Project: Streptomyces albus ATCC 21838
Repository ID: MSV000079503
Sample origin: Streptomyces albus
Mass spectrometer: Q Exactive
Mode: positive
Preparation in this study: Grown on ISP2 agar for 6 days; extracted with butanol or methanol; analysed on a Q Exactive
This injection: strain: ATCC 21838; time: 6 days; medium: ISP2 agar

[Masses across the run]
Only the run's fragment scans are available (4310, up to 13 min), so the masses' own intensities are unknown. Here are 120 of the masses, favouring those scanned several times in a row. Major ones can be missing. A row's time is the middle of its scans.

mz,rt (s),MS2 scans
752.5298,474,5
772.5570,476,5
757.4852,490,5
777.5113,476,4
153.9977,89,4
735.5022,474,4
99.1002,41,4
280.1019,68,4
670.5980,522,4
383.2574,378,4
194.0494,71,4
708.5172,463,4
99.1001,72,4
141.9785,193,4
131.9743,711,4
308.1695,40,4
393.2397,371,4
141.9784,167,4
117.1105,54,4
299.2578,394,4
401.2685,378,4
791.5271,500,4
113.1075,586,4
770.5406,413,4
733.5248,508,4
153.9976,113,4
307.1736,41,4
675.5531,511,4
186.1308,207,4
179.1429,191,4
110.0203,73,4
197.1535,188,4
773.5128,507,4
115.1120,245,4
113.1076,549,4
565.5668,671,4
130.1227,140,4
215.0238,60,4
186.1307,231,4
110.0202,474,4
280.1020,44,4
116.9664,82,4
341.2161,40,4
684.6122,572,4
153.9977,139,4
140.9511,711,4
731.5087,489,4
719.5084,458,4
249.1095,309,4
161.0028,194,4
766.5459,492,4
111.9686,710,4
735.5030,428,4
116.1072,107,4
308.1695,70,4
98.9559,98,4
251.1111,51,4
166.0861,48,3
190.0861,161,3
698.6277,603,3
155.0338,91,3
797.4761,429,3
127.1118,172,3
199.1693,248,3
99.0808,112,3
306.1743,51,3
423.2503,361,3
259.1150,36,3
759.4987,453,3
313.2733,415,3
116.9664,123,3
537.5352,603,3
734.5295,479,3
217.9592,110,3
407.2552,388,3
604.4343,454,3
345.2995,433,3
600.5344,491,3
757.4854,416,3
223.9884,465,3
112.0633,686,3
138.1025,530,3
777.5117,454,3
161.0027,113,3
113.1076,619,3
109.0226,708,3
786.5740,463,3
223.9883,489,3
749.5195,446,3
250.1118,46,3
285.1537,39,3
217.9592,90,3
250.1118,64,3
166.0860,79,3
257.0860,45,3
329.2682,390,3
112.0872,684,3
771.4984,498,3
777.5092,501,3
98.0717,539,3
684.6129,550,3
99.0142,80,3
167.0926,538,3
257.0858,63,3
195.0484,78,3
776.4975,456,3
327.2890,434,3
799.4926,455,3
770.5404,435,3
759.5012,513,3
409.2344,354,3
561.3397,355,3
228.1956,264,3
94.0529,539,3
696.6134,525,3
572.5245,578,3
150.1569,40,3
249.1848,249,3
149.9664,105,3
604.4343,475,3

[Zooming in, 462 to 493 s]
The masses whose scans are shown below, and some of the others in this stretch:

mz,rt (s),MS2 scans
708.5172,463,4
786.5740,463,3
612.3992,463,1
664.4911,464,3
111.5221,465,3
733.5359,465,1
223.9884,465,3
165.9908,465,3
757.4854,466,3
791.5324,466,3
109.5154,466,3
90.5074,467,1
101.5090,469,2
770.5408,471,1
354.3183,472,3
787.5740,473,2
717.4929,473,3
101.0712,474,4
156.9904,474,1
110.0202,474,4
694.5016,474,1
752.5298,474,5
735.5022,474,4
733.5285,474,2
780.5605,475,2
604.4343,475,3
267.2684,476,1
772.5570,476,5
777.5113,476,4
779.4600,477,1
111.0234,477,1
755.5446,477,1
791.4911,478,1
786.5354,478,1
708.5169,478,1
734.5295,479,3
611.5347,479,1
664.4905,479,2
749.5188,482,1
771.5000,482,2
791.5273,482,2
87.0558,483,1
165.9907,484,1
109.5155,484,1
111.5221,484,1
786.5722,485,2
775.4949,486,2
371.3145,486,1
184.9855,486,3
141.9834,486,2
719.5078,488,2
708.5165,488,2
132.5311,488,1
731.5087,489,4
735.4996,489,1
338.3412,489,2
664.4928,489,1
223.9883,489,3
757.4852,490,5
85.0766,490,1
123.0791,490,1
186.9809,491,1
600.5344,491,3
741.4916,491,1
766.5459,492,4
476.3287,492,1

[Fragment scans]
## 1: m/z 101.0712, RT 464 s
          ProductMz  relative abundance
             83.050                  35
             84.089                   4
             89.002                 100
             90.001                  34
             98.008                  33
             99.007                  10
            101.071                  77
Best ion formula, uncertain: C4H9N2O+. The call may need more than this one scan. Much of the strong signal is not assigned to this ion.

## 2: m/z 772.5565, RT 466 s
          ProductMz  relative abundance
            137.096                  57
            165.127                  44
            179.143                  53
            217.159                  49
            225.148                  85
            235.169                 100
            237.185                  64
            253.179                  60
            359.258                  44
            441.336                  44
C42H78NO11+; most likely C42H74O11 as [M+NH4]+. No structure assigned.
Peak formulas, by exact mass:
  359.258: C23H35O3+
  253.179: C15H25O3+
  237.185: C15H25O2+
  235.169: C15H23O2+
  225.148: C13H21O3+
  217.159: C15H21O+
  179.143: C12H19O+
  165.127: C11H17O+
  137.096: C9H13O+

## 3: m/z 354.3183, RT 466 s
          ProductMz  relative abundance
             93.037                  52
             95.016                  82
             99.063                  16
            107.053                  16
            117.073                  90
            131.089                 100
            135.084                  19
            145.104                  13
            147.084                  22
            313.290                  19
Unknown.

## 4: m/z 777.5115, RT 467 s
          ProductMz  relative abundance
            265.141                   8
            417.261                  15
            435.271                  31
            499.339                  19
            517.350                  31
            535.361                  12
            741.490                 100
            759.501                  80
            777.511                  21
Comes out with scan 2, and the two masses fit one molecule, C42H74O11, as [M+NH4]+ there and [M+Na]+ here. So this ion is probably C42H74NaO11+.
Peak formulas, by exact mass:
  777.511: precursor
  759.501: C42H72NaO10+ (H2O lost)
  535.361: C29H52NaO7+
  517.350: C29H50NaO6+
  499.339: C29H48NaO5+
  435.271: C23H40NaO6+
  417.261: C23H38NaO5+
  265.141: C13H22NaO4+

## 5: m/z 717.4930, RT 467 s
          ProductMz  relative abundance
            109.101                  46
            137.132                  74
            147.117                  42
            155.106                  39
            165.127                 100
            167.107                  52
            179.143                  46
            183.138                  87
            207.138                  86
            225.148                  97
[M+H-H2O]+ of C42H70O10; a weak lead is 17-Epi-deoxy(O-8)-salinomycin, CCC(C(=O)O)C1CCC(C)C(C(C)C(O)C(C)C(=O)C(CC)C2OC3(C=CCC4(CCC(C)(C5CCC(O)(CC)C(C)O5)O4)O3)C(C)CC2C)O1 or something close to it.
Ranked candidates:
  17-Epi-deoxy(O-8)-salinomycin, CCC(C(=O)O)C1CCC(C)C(C(C)C(O)C(C)C(=O)C(CC)C2OC3(C=CCC4(CCC(C)(C5CCC(O)(CC)C(C)O5)O4)O3)C(C)CC2C)O1 as [M+H-H2O]+, p=35%
  CCC(C(=O)O)C1CCC(C)C(C(C)C(O)C(C)C(=O)C(CC)C2OC3(CCC(O)C4(CCC(C)(C5CCC(O)(CC)C(C)O5)O4)O3)C(C)CC2C)O1 as [M+H-2H2O]+, p=12%
  CCC(CC(C)C(O)C(C)C1OC(C(CC)C(=O)O)CCC1C)C1OC2(C=CC(=O)C3(CCC(C)(C4CCC(O)(CC)C(C)O4)O3)O2)C(C)CC1C as [M+H-H2O]+, p=5%
  CCC1CCC(C2(C)CCC3(O2)OC2(CCC3=O)OC(C(CC)C(=O)C(C)C(O)C(C)C3OC(C(CC)C(=O)O)CCC3C)C(C)CC2C)OC1C as [M+H-H2O]+, p=4%
  something else, p=44%
Peak formulas, by exact mass:
  225.148: C13H21O3+
  207.138: C13H19O2+
  183.138: C11H19O2+
  179.143: C12H19O+
  167.107: C10H15O2+
  165.127: C11H17O+
  155.106: C9H15O2+
  147.117: C11H15+
  137.132: C10H17+
  109.101: C8H13+

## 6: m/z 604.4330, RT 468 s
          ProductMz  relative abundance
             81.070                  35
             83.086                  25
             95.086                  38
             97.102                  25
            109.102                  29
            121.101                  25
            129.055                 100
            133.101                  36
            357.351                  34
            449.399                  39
C32H63NO7P+; most likely C32H62NO7P as [M+H]+. No structure assigned.
Peak formulas, by exact mass:
  449.399: C29H53O3+ (C3H10NO4P lost)
  357.351: C26H45+
  133.101: C10H13+
  129.055: C6H9O3+
  121.101: C9H13+
  109.102: C8H13+
  97.102: C7H13+
  95.086: C7H11+
  83.086: C6H11+
  81.070: C6H9+

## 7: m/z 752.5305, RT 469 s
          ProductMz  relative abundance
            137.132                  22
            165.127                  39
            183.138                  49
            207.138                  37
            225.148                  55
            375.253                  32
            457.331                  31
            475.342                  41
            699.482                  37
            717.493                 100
[M+NH4]+ of C42H70O10; a weak lead is 17-Epi-deoxy(O-8)-salinomycin, CCC(C(=O)O)C1CCC(C)C(C(C)C(O)C(C)C(=O)C(CC)C2OC3(C=CCC4(CCC(C)(C5CCC(O)(CC)C(C)O5)O4)O3)C(C)CC2C)O1 or something close to it.
Ranked candidates for C42H70O10 [M+NH4]+:
  17-Epi-deoxy(O-8)-salinomycin, CCC(C(=O)O)C1CCC(C)C(C(C)C(O)C(C)C(=O)C(CC)C2OC3(C=CCC4(CCC(C)(C5CCC(O)(CC)C(C)O5)O4)O3)C(C)CC2C)O1, p=41%
  CCC1CCC(C2(C)CCC3(O2)OC2(CCC3=O)OC(C(CC)C(=O)C(C)C(O)C(C)C3OC(C(CC)C(=O)O)CCC3C)C(C)CC2C)OC1C, p=10%
  CCC(C=O)C1CCC(C)C(C(C)C(O)C(C)C(=O)C(CC)C2OC3(C=CC(O)C4(CCC(C)(C5CCC(O)(CC)C(C)O5)O4)O3)C(C)CC2C)O1, p=5%
  CCC(CC(C)C(O)C(C)C1OC(C(CC)C(=O)O)CCC1C)C1OC2(C=CC(=O)C3(CCC(C)(C4CCC(O)(CC)C(C)O4)O3)O2)C(C)CC1C, p=4%
  something else, p=40%
Peak formulas, by exact mass:
  717.493: C42H69O9+ (H2O + NH3 lost)
  699.482: C42H67O8+ (2 H2O + NH3 lost)
  475.342: C29H47O5+
  457.331: C29H45O4+
  375.253: C23H35O4+
  225.148: C13H21O3+
  207.138: C13H19O2+
  183.138: C11H19O2+
  165.127: C11H17O+
  137.132: C10H17+

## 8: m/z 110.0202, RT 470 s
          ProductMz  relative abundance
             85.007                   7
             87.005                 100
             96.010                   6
Reads as inorganic or metal-containing ion.

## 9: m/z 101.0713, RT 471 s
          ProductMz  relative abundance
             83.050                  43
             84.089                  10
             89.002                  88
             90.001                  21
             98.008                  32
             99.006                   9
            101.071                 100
Best ion formula, uncertain: C4H9N2O+. The call may need more than this one scan. Much of the strong signal is not assigned to this ion.

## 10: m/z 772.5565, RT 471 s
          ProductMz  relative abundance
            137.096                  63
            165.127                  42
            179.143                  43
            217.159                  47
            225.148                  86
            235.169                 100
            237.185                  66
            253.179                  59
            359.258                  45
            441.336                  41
C42H78NO11+; most likely C42H74O11 as [M+NH4]+. No structure assigned.
Peak formulas, by exact mass:
  359.258: C23H35O3+
  253.179: C15H25O3+
  237.185: C15H25O2+
  235.169: C15H23O2+
  225.148: C13H21O3+
  217.159: C15H21O+
  179.143: C12H19O+
  165.127: C11H17O+
  137.096: C9H13O+

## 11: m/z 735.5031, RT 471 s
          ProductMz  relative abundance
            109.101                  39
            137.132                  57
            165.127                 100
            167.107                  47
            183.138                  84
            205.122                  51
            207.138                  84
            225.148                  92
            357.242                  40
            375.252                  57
Comes out with scan 7, and the two masses fit one molecule, C42H70O10, as [M+NH4]+ there and [M+H]+ here. [M+H]+ of C42H70O10; a weak lead is 17-Epi-deoxy(O-8)-salinomycin, CCC(C(=O)O)C1CCC(C)C(C(C)C(O)C(C)C(=O)C(CC)C2OC3(C=CCC4(CCC(C)(C5CCC(O)(CC)C(C)O5)O4)O3)C(C)CC2C)O1 or something close to it.
Ranked candidates:
  17-Epi-deoxy(O-8)-salinomycin, CCC(C(=O)O)C1CCC(C)C(C(C)C(O)C(C)C(=O)C(CC)C2OC3(C=CCC4(CCC(C)(C5CCC(O)(CC)C(C)O5)O4)O3)C(C)CC2C)O1 as [M+H]+, p=33%
  CCC1CCC(C2(C)CCC3(O2)OC2(CCC3=O)OC(C(CC)C(=O)C(C)C(O)C(C)C3OC(C(CC)C(=O)O)CCC3C)C(C)CC2C)OC1C as [M+H]+, p=7%
  CCC(C(=O)O)C1CCC(C)C(C(C)C(O)C(C)C(=O)C(CC)C2OC3(CCC(O)C4(CCC(C)(C5CCC(O)(CC)C(C)O5)O4)O3)C(C)CC2C)O1 as [M+H-H2O]+, p=5%
  CCC(CC(C)C(O)C(C)C1OC(C(CC)C(=O)O)CCC1C)C1OC2(C=CC(=O)C3(CCC(C)(C4CCC(O)(CC)C(C)O4)O3)O2)C(C)CC1C as [M+H]+, p=5%
  CCC(C=O)C1CCC(C)C(C(C)C(O)C(C)C(=O)C(CC)C2OC3(C=CC(O)C4(CCC(C)(C5CCC(O)(CC)C(C)O5)O4)O3)C(C)CC2C)O1 as [M+H]+, p=3%
  something else, p=47%
Peak formulas, by exact mass:
  375.252: C23H35O4+
  357.242: C23H33O3+
  225.148: C13H21O3+
  207.138: C13H19O2+
  205.122: C13H17O2+
  183.138: C11H19O2+
  167.107: C10H15O2+
  165.127: C11H17O+
  137.132: C10H17+
  109.101: C8H13+

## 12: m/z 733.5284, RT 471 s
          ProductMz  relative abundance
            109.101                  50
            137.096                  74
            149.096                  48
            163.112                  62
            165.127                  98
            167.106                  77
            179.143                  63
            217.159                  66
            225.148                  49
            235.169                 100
By mass alone: 149.096 C10H13O+, 109.101 C8H13+.

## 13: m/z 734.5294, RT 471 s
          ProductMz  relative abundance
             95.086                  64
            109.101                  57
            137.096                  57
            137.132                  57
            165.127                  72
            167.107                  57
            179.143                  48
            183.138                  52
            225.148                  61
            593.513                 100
Best ion formula, uncertain: C39H77NO9P+.
Peak formulas, by exact mass:
  593.513: C37H69O5+ (C2H8NO4P lost)
  183.138: C11H19O2+
  179.143: C12H19O+
  167.107: C10H15O2+
  165.127: C11H17O+
  137.132: C10H17+
  137.096: C9H13O+
  109.101: C8H13+
  95.086: C7H11+

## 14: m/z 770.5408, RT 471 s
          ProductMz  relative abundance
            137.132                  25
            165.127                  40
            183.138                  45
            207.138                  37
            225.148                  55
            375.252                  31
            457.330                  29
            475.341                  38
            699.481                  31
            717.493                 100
[M+NH4]+ of C42H72O11; a weak lead is CCC(C(=O)O)C1CCC(C)C(C(C)C(O)C(C)C(=O)C(CC)C2OC3(CCC(O)C4(CCC(C)(C5CCC(O)(CC)C(C)O5)O4)O3)C(C)CC2C)O1 or something close to it. Likely class: Prenol lipids.
Ranked candidates for C42H72O11 [M+NH4]+:
  CCC(C(=O)O)C1CCC(C)C(C(C)C(O)C(C)C(=O)C(CC)C2OC3(CCC(O)C4(CCC(C)(C5CCC(O)(CC)C(C)O5)O4)O3)C(C)CC2C)O1, p=41%
  CCCCCC(OC(C)O)C1(C)CCC2(O1)OC1(CCC2=O)OC(C(CC)C(=O)C(C)C(O)C(C)C2OC(C(CC)C(=O)O)CCC2C)C(C)CC1C, p=7%
  CCC(C(=O)O)C1CCCC(C(C)C(O)C(C)C(=O)C(CC)C2OC3(CCC(OC)C4(CCC(C)(C5CCC(O)(CC)C(C)O5)O4)O3)C(C)CC2C)O1, p=3%
  something else, p=49%
Peak formulas, by exact mass:
  717.493: C42H69O9+ (2 H2O + NH3 lost)
  475.341: C29H47O5+
  225.148: C13H21O3+
  207.138: C13H19O2+
  183.138: C11H19O2+
  165.127: C11H17O+
  137.132: C10H17+

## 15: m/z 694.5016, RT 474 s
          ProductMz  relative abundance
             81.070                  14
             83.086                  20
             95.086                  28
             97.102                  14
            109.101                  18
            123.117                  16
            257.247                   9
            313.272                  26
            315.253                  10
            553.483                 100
The ion is C36H73NO9P+.
Peak formulas, by exact mass:
  553.483: C34H65O5+ (C2H8NO4P lost)
  315.253: C18H35O4+
  257.247: C16H33O2+
  123.117: C9H15+
  109.101: C8H13+
  97.102: C7H13+
  95.086: C7H11+
  83.086: C6H11+
  81.070: C6H9+

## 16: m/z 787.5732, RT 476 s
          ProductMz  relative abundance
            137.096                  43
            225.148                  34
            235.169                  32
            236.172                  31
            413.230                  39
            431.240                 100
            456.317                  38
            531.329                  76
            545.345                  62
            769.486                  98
By mass alone: 137.096 C9H13O+.

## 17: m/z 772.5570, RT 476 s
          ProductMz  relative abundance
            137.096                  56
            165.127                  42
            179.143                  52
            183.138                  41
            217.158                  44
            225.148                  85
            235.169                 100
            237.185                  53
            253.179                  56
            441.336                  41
C42H78NO11+; most likely C42H74O11 as [M+NH4]+. No structure assigned.
Peak formulas, by exact mass:
  253.179: C15H25O3+
  237.185: C15H25O2+
  235.169: C15H23O2+
  225.148: C13H21O3+
  217.158: C15H21O+
  183.138: C11H19O2+
  179.143: C12H19O+
  165.127: C11H17O+
  137.096: C9H13O+

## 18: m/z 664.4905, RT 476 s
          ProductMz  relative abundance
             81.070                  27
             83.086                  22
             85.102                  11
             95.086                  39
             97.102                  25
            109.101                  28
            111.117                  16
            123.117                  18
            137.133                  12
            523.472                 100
[M+H]+ of PE 30:0, C35H70NO8P (rule-based lipid annotation).
Peak formulas, by exact mass:
  523.472: C33H63O4+ (C2H8NO4P lost)
  137.133: C10H17+
  123.117: C9H15+
  111.117: C8H15+
  109.101: C8H13+
  97.102: C7H13+
  95.086: C7H11+
  85.102: C6H13+
  83.086: C6H11+
  81.070: C6H9+

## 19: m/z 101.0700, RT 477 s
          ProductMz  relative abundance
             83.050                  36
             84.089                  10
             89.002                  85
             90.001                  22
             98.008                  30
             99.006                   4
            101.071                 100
Best ion formula, uncertain: C4H9N2O+. Much of the strong signal is not assigned to this ion.

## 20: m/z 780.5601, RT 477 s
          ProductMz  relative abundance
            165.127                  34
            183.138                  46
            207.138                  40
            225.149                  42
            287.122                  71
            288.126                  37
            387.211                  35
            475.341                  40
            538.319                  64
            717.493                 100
Best ion formula, uncertain: C44H78NO10+. Likely class: Prenol lipids.
Peak formulas, by exact mass:
  717.493: C42H69O9+
  475.341: C29H47O5+
  387.211: C30H27+
  225.149: C13H21O3+
  207.138: C13H19O2+
  183.138: C11H19O2+
  165.127: C11H17O+

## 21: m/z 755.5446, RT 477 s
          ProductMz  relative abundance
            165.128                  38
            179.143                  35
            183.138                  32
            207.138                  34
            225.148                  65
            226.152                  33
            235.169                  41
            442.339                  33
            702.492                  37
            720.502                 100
By mass alone: 165.128 C11H17O+.

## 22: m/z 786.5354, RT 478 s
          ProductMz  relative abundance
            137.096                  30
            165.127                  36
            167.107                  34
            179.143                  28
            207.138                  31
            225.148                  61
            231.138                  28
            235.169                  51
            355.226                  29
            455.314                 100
Best ion formula, uncertain: C42H76NO12+.
Peak formulas, by exact mass:
  355.226: C23H31O3+
  235.169: C15H23O2+
  231.138: C15H19O2+
  225.148: C13H21O3+
  207.138: C13H19O2+
  179.143: C12H19O+
  167.107: C10H15O2+
  165.127: C11H17O+
  137.096: C9H13O+

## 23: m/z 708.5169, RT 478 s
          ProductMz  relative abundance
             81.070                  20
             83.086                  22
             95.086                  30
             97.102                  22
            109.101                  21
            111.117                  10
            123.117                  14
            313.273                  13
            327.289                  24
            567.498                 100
The ion is C37H75NO9P+.
Peak formulas, by exact mass:
  567.498: C35H67O5+ (C2H8NO4P lost)
  327.289: C20H39O3+
  313.273: C19H37O3+
  123.117: C9H15+
  111.117: C8H15+
  109.101: C8H13+
  97.102: C7H13+
  95.086: C7H11+
  83.086: C6H11+
  81.070: C6H9+

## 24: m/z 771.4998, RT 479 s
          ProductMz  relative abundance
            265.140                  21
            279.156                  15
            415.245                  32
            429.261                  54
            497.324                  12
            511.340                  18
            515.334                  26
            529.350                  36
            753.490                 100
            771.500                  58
[M+Na]+ of C43H72O10; a weak lead is CCC(C(=O)O)C1OC(C(C)C(O)C(C)C(=O)C(CC)C2OC3(C=CCC4(CCC(C)(C5CCC(O)(CC)C(C)O5)O4)O3)C(C)CC2C)C(C)CC1C or something close to it.
Ranked candidates for C43H72O10 [M+Na]+:
  CCC(C(=O)O)C1OC(C(C)C(O)C(C)C(=O)C(CC)C2OC3(C=CCC4(CCC(C)(C5CCC(O)(CC)C(C)O5)O4)O3)C(C)CC2C)C(C)CC1C, p=15%
  CCC(C(=O)O)C1CCC(C)C(C(C)C(O)C(C)C(=O)C(CC)C2OC3(C=CCC4(CCC(C)(C5CCC(CC)(CO)C(C)O5)O4)O3)C(C)CC2C)O1 (in silico), p=3%
  CCC(C(=O)OC)C1CCC(C)C(C(C)C(O)C(C)C(=O)C(CC)C2OC3(C=CCC4(CCC(C)(C5CCC(O)(CC)C(C)O5)O4)O3)C(C)CC2C)O1 (in silico), p=3%
  something else, p=79%
Peak formulas, by exact mass:
  771.500: precursor
  753.490: C43H70NaO9+ (H2O lost)
  529.350: C30H50NaO6+
  515.334: C29H48NaO6+
  511.340: C30H48NaO5+
  497.324: C29H46NaO5+
  429.261: C24H38NaO5+
  415.245: C23H36NaO5+
  279.156: C14H24NaO4+
  265.140: C13H22NaO4+

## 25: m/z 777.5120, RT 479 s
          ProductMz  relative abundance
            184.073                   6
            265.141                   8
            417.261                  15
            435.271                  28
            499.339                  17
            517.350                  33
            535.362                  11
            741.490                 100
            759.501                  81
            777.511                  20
This mass peaks at the same time as that of scan 2, and the two masses fit one molecule, C42H74O11, as [M+NH4]+ there and [M+Na]+ here. The ion is then C42H74NaO11+.
Peak formulas, by exact mass:
  777.511: precursor
  759.501: C42H72NaO10+ (H2O lost)
  517.350: C29H50NaO6+
  499.339: C29H48NaO5+
  435.271: C23H40NaO6+
  417.261: C23H38NaO5+
  265.141: C13H22NaO4+

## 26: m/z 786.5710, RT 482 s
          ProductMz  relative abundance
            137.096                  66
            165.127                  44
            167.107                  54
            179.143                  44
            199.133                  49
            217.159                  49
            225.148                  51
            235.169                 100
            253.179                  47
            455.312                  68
Not annotated.

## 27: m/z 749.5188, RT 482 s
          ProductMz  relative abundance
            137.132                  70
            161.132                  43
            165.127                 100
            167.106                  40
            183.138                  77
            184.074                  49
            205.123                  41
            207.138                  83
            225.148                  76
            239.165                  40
Elutes with scan 24, and the two masses fit one molecule, C43H72O10, as [M+Na]+ there and [M+H]+ here. So this ion is probably C43H73O10+.
Peak formulas, by exact mass:
  239.165: C14H23O3+
  225.148: C13H21O3+
  207.138: C13H19O2+
  205.123: C13H17O2+
  183.138: C11H19O2+
  167.106: C10H15O2+
  165.127: C11H17O+
  161.132: C12H17+
  137.132: C10H17+

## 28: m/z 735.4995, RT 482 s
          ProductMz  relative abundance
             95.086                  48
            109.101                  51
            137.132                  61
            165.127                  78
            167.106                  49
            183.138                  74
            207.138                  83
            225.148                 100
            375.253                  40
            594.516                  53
This mass peaks at the same time as that of scan 7, and together they fit one molecule, C42H70O10, as [M+NH4]+ there and [M+H]+ here. [M+H]+ of C42H70O10; a weak lead is 17-Epi-deoxy(O-8)-salinomycin, CCC(C(=O)O)C1CCC(C)C(C(C)C(O)C(C)C(=O)C(CC)C2OC3(C=CCC4(CCC(C)(C5CCC(O)(CC)C(C)O5)O4)O3)C(C)CC2C)O1 or something close to it.
Ranked candidates:
  17-Epi-deoxy(O-8)-salinomycin, CCC(C(=O)O)C1CCC(C)C(C(C)C(O)C(C)C(=O)C(CC)C2OC3(C=CCC4(CCC(C)(C5CCC(O)(CC)C(C)O5)O4)O3)C(C)CC2C)O1 as [M+H]+, p=33%
  CCC1CCC(C2(C)CCC3(O2)OC2(CCC3=O)OC(C(CC)C(=O)C(C)C(O)C(C)C3OC(C(CC)C(=O)O)CCC3C)C(C)CC2C)OC1C as [M+H]+, p=7%
  CCC(C(=O)O)C1CCC(C)C(C(C)C(O)C(C)C(=O)C(CC)C2OC3(CCC(O)C4(CCC(C)(C5CCC(O)(CC)C(C)O5)O4)O3)C(C)CC2C)O1 as [M+H-H2O]+, p=5%
  CCC(CC(C)C(O)C(C)C1OC(C(CC)C(=O)O)CCC1C)C1OC2(C=CC(=O)C3(CCC(C)(C4CCC(O)(CC)C(C)O4)O3)O2)C(C)CC1C as [M+H]+, p=5%
  CCC(C=O)C1CCC(C)C(C(C)C(O)C(C)C(=O)C(CC)C2OC3(C=CC(O)C4(CCC(C)(C5CCC(O)(CC)C(C)O5)O4)O3)C(C)CC2C)O1 as [M+H]+, p=3%
  something else, p=47%
Peak formulas, by exact mass:
  375.253: C23H35O4+
  225.148: C13H21O3+
  207.138: C13H19O2+
  183.138: C11H19O2+
  167.106: C10H15O2+
  165.127: C11H17O+
  137.132: C10H17+
  109.101: C8H13+
  95.086: C7H11+

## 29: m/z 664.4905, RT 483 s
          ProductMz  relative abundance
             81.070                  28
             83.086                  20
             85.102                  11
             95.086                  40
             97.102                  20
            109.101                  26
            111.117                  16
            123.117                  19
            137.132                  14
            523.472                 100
Fragments are those of a phosphatidylethanolamine. Mass fits PE 30:0, C35H70NO8P, as [M+H]+.
Peak formulas, by exact mass:
  523.472: C33H63O4+ (C2H8NO4P lost)
  137.132: C10H17+
  123.117: C9H15+
  111.117: C8H15+
  109.101: C8H13+
  97.102: C7H13+
  95.086: C7H11+
  85.102: C6H13+
  83.086: C6H11+
  81.070: C6H9+

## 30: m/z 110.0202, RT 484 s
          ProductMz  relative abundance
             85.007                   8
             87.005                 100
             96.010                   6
Reads as inorganic or metal-containing ion. A better scan would help confirm this.

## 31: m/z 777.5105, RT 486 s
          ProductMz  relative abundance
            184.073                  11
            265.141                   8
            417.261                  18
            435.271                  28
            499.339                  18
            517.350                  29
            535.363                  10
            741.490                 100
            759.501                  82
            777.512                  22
This mass peaks at the same time as that of scan 2, and the two masses fit one molecule, C42H74O11, as [M+NH4]+ there and [M+Na]+ here. The ion is then C42H74NaO11+.
Peak formulas, by exact mass:
  777.512: precursor
  759.501: C42H72NaO10+ (H2O lost)
  517.350: C29H50NaO6+
  499.339: C29H48NaO5+
  435.271: C23H40NaO6+
  417.261: C23H38NaO5+
  265.141: C13H22NaO4+

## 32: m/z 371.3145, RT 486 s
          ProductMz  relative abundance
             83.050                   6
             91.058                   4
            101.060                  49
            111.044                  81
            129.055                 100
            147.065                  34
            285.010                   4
Level 2: Di(2-ethylhexyl) adipate | C22H42O4 | [M+H]+ | CCCCC(CC)COC(=O)CCCCC(=O)OCC(CC)CCCC.
Peak formulas, by exact mass:
  147.065: C6H11O4+
  129.055: C6H9O3+
  111.044: C6H7O2+
  101.060: C5H9O2+
  83.050: C5H7O+

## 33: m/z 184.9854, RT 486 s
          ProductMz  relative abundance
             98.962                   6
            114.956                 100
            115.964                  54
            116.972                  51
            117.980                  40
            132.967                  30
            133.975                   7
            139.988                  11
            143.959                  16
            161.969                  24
Reads as inorganic or metal-containing ion.

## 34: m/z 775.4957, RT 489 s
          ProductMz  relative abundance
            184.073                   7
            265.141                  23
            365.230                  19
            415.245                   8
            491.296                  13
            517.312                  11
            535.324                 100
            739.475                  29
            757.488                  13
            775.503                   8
C42H72NaO11+; most likely C42H72O11 as [M+Na]+. No structure assigned.
Ranked candidates for C42H72O11 [M+Na]+:
  CCC(C(=O)O)C1CCC(C)C(C(C)C(O)C(C)C(=O)C(CC)C2OC3(CCC(O)C4(CCC(C)(C5CCC(O)(CC)C(C)O5)O4)O3)C(C)CC2C)O1, p=46%
  CCCCCC(OC(C)O)C1(C)CCC2(O1)OC1(C=CC2O)OC(C(CC)C(=O)C(C)C(O)C(C)C2OC(C(CC)C(=O)O)CCC2C)C(C)CC1C, p=9%
  something else, p=45%
Peak formulas, by exact mass:
  775.503: precursor
  757.488: C42H70NaO10+ (H2O lost)
  535.324: C28H48NaO8+
  517.312: C28H46NaO7+
  415.245: C23H36NaO5+
  365.230: C19H34NaO5+
  265.141: C13H22NaO4+

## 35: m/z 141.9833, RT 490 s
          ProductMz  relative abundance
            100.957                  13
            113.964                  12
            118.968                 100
Reads as inorganic or metal-containing ion.

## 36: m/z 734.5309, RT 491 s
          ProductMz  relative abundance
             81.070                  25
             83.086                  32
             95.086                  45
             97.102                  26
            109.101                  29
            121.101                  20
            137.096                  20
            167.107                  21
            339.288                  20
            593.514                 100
Best ion formula, uncertain: C39H77NO9P+.
Peak formulas, by exact mass:
  593.514: C37H69O5+ (C2H8NO4P lost)
  167.107: C10H15O2+
  137.096: C9H13O+
  121.101: C9H13+
  109.101: C8H13+
  97.102: C7H13+
  95.086: C7H11+
  83.086: C6H11+
  81.070: C6H9+

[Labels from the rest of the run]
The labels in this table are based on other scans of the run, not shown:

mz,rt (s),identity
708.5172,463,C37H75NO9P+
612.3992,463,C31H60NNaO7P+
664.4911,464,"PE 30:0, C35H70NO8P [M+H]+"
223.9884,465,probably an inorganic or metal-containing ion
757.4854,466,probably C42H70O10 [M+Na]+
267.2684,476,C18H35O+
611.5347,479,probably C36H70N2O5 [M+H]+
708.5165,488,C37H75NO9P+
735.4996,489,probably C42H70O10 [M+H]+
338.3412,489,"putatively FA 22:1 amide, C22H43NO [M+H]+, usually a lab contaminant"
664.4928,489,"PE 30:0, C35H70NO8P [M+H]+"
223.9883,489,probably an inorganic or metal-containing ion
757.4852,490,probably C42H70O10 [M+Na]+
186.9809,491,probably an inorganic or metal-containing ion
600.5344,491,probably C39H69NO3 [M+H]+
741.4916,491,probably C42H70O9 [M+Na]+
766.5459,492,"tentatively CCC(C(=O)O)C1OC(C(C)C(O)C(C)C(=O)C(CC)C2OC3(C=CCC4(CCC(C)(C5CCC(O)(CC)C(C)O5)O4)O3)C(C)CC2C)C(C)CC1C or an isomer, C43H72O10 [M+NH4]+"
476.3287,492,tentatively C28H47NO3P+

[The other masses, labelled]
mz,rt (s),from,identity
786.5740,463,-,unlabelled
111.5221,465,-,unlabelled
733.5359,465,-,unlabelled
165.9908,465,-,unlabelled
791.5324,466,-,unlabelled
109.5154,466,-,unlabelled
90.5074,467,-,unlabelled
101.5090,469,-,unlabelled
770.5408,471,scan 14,"tentatively CCC(C(=O)O)C1CCC(C)C(C(C)C(O)C(C)C(=O)C(CC)C2OC3(CCC(O)C4(CCC(C)(C5CCC(O)(CC)C(C)O5)O4)O3)C(C)CC2C)O1 or an isomer, C42H72O11 [M+NH4]+"
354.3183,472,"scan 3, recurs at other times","unlabelled (perhaps background, or a peak's tail)"
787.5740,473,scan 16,unlabelled
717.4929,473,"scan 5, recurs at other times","tentatively 17-Epi-deoxy(O-8)-salinomycin or an isomer, C42H70O10 [M+H-H2O]+ (perhaps background, or a peak's tail)"
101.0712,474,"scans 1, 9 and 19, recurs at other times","tentatively C4H9N2O+ (the spectrum may be mixed) (perhaps background, or a peak's tail)"
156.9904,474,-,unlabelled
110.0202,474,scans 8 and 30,probably an inorganic or metal-containing ion
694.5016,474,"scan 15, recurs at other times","C36H73NO9P+ (perhaps background, or a peak's tail)"
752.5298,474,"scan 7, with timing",probably [M+NH4]+ of the molecule that gives 735.5022 (tentatively 17-Epi-deoxy(O-8)-salinomycin or an isomer)
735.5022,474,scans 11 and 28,"tentatively 17-Epi-deoxy(O-8)-salinomycin or an isomer, C42H70O10 [M+H]+"
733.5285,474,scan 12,unlabelled
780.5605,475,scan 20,tentatively C44H78NO10+
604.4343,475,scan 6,probably C32H62NO7P [M+H]+
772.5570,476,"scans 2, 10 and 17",probably C42H74O11 [M+NH4]+
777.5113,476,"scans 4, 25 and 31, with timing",probably [M+Na]+ of the molecule that gives 772.5570 (C42H74O11)
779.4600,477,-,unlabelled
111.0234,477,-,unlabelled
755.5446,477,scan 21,unlabelled
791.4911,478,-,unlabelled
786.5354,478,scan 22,tentatively C42H76NO12+
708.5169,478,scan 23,C37H75NO9P+
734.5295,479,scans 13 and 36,tentatively C39H77NO9P+
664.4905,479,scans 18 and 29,"PE 30:0, C35H70NO8P [M+H]+"
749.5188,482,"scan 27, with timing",probably [M+H]+ of the molecule that gives 771.5000 (C43H72O10)
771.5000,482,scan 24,"tentatively CCC(C(=O)O)C1OC(C(C)C(O)C(C)C(=O)C(CC)C2OC3(C=CCC4(CCC(C)(C5CCC(O)(CC)C(C)O5)O4)O3)C(C)CC2C)C(C)CC1C or an isomer, C43H72O10 [M+Na]+"
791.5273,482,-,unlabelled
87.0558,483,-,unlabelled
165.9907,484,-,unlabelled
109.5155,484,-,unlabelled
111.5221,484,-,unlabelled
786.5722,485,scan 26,unlabelled
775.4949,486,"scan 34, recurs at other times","probably C42H72O11 [M+Na]+ (perhaps background, or a peak's tail)"
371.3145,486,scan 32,"putatively Di(2-ethylhexyl) adipate, C22H42O4 [M+H]+, usually a lab contaminant"
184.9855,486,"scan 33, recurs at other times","probably an inorganic or metal-containing ion (perhaps background, or a peak's tail)"
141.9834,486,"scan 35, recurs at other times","probably an inorganic or metal-containing ion (perhaps background, or a peak's tail)"
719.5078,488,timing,probably [M+H]+ of the molecule that gives 741.4916 (C42H70O9)
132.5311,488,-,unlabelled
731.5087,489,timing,probably [M+H-H2O]+ of the molecule that gives 766.5459 (C43H72O10)
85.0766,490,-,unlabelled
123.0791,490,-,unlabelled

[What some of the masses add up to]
- At 474 s, 2 masses probably come from one molecule, tentatively 17-Epi-deoxy(O-8)-salinomycin or an isomer (C42H70O10): 735.5022 [M+H]+ and 752.5298 [M+NH4]+.
- At 476 s, 2 masses probably come from one molecule, C42H74O11: 772.5570 [M+NH4]+ and 777.5113 [M+Na]+.
- At 482 s, 2 masses probably come from one molecule, tentatively CCC(C(=O)O)C1OC(C(C)C(O)C(C)C(=O)C(CC)C2OC3(C=CCC4(CCC(C)(C5CCC(O)(CC)C(C)O5)O4)O3)C(C)CC2C)C(C)CC1C or an isomer (C43H72O10): 771.5000 [M+Na]+ and 749.5188 [M+H]+.
- At 491 s, 2 masses probably come from one molecule, C42H70O9: 741.4916 [M+Na]+ and 719.5078 [M+H]+.
- At 492 s, 2 masses probably come from one molecule, tentatively CCC(C(=O)O)C1OC(C(C)C(O)C(C)C(=O)C(CC)C2OC3(C=CCC4(CCC(C)(C5CCC(O)(CC)C(C)O5)O4)O3)C(C)CC2C)C(C)CC1C or an isomer (C43H72O10): 766.5459 [M+NH4]+ and 731.5087 [M+H-H2O]+.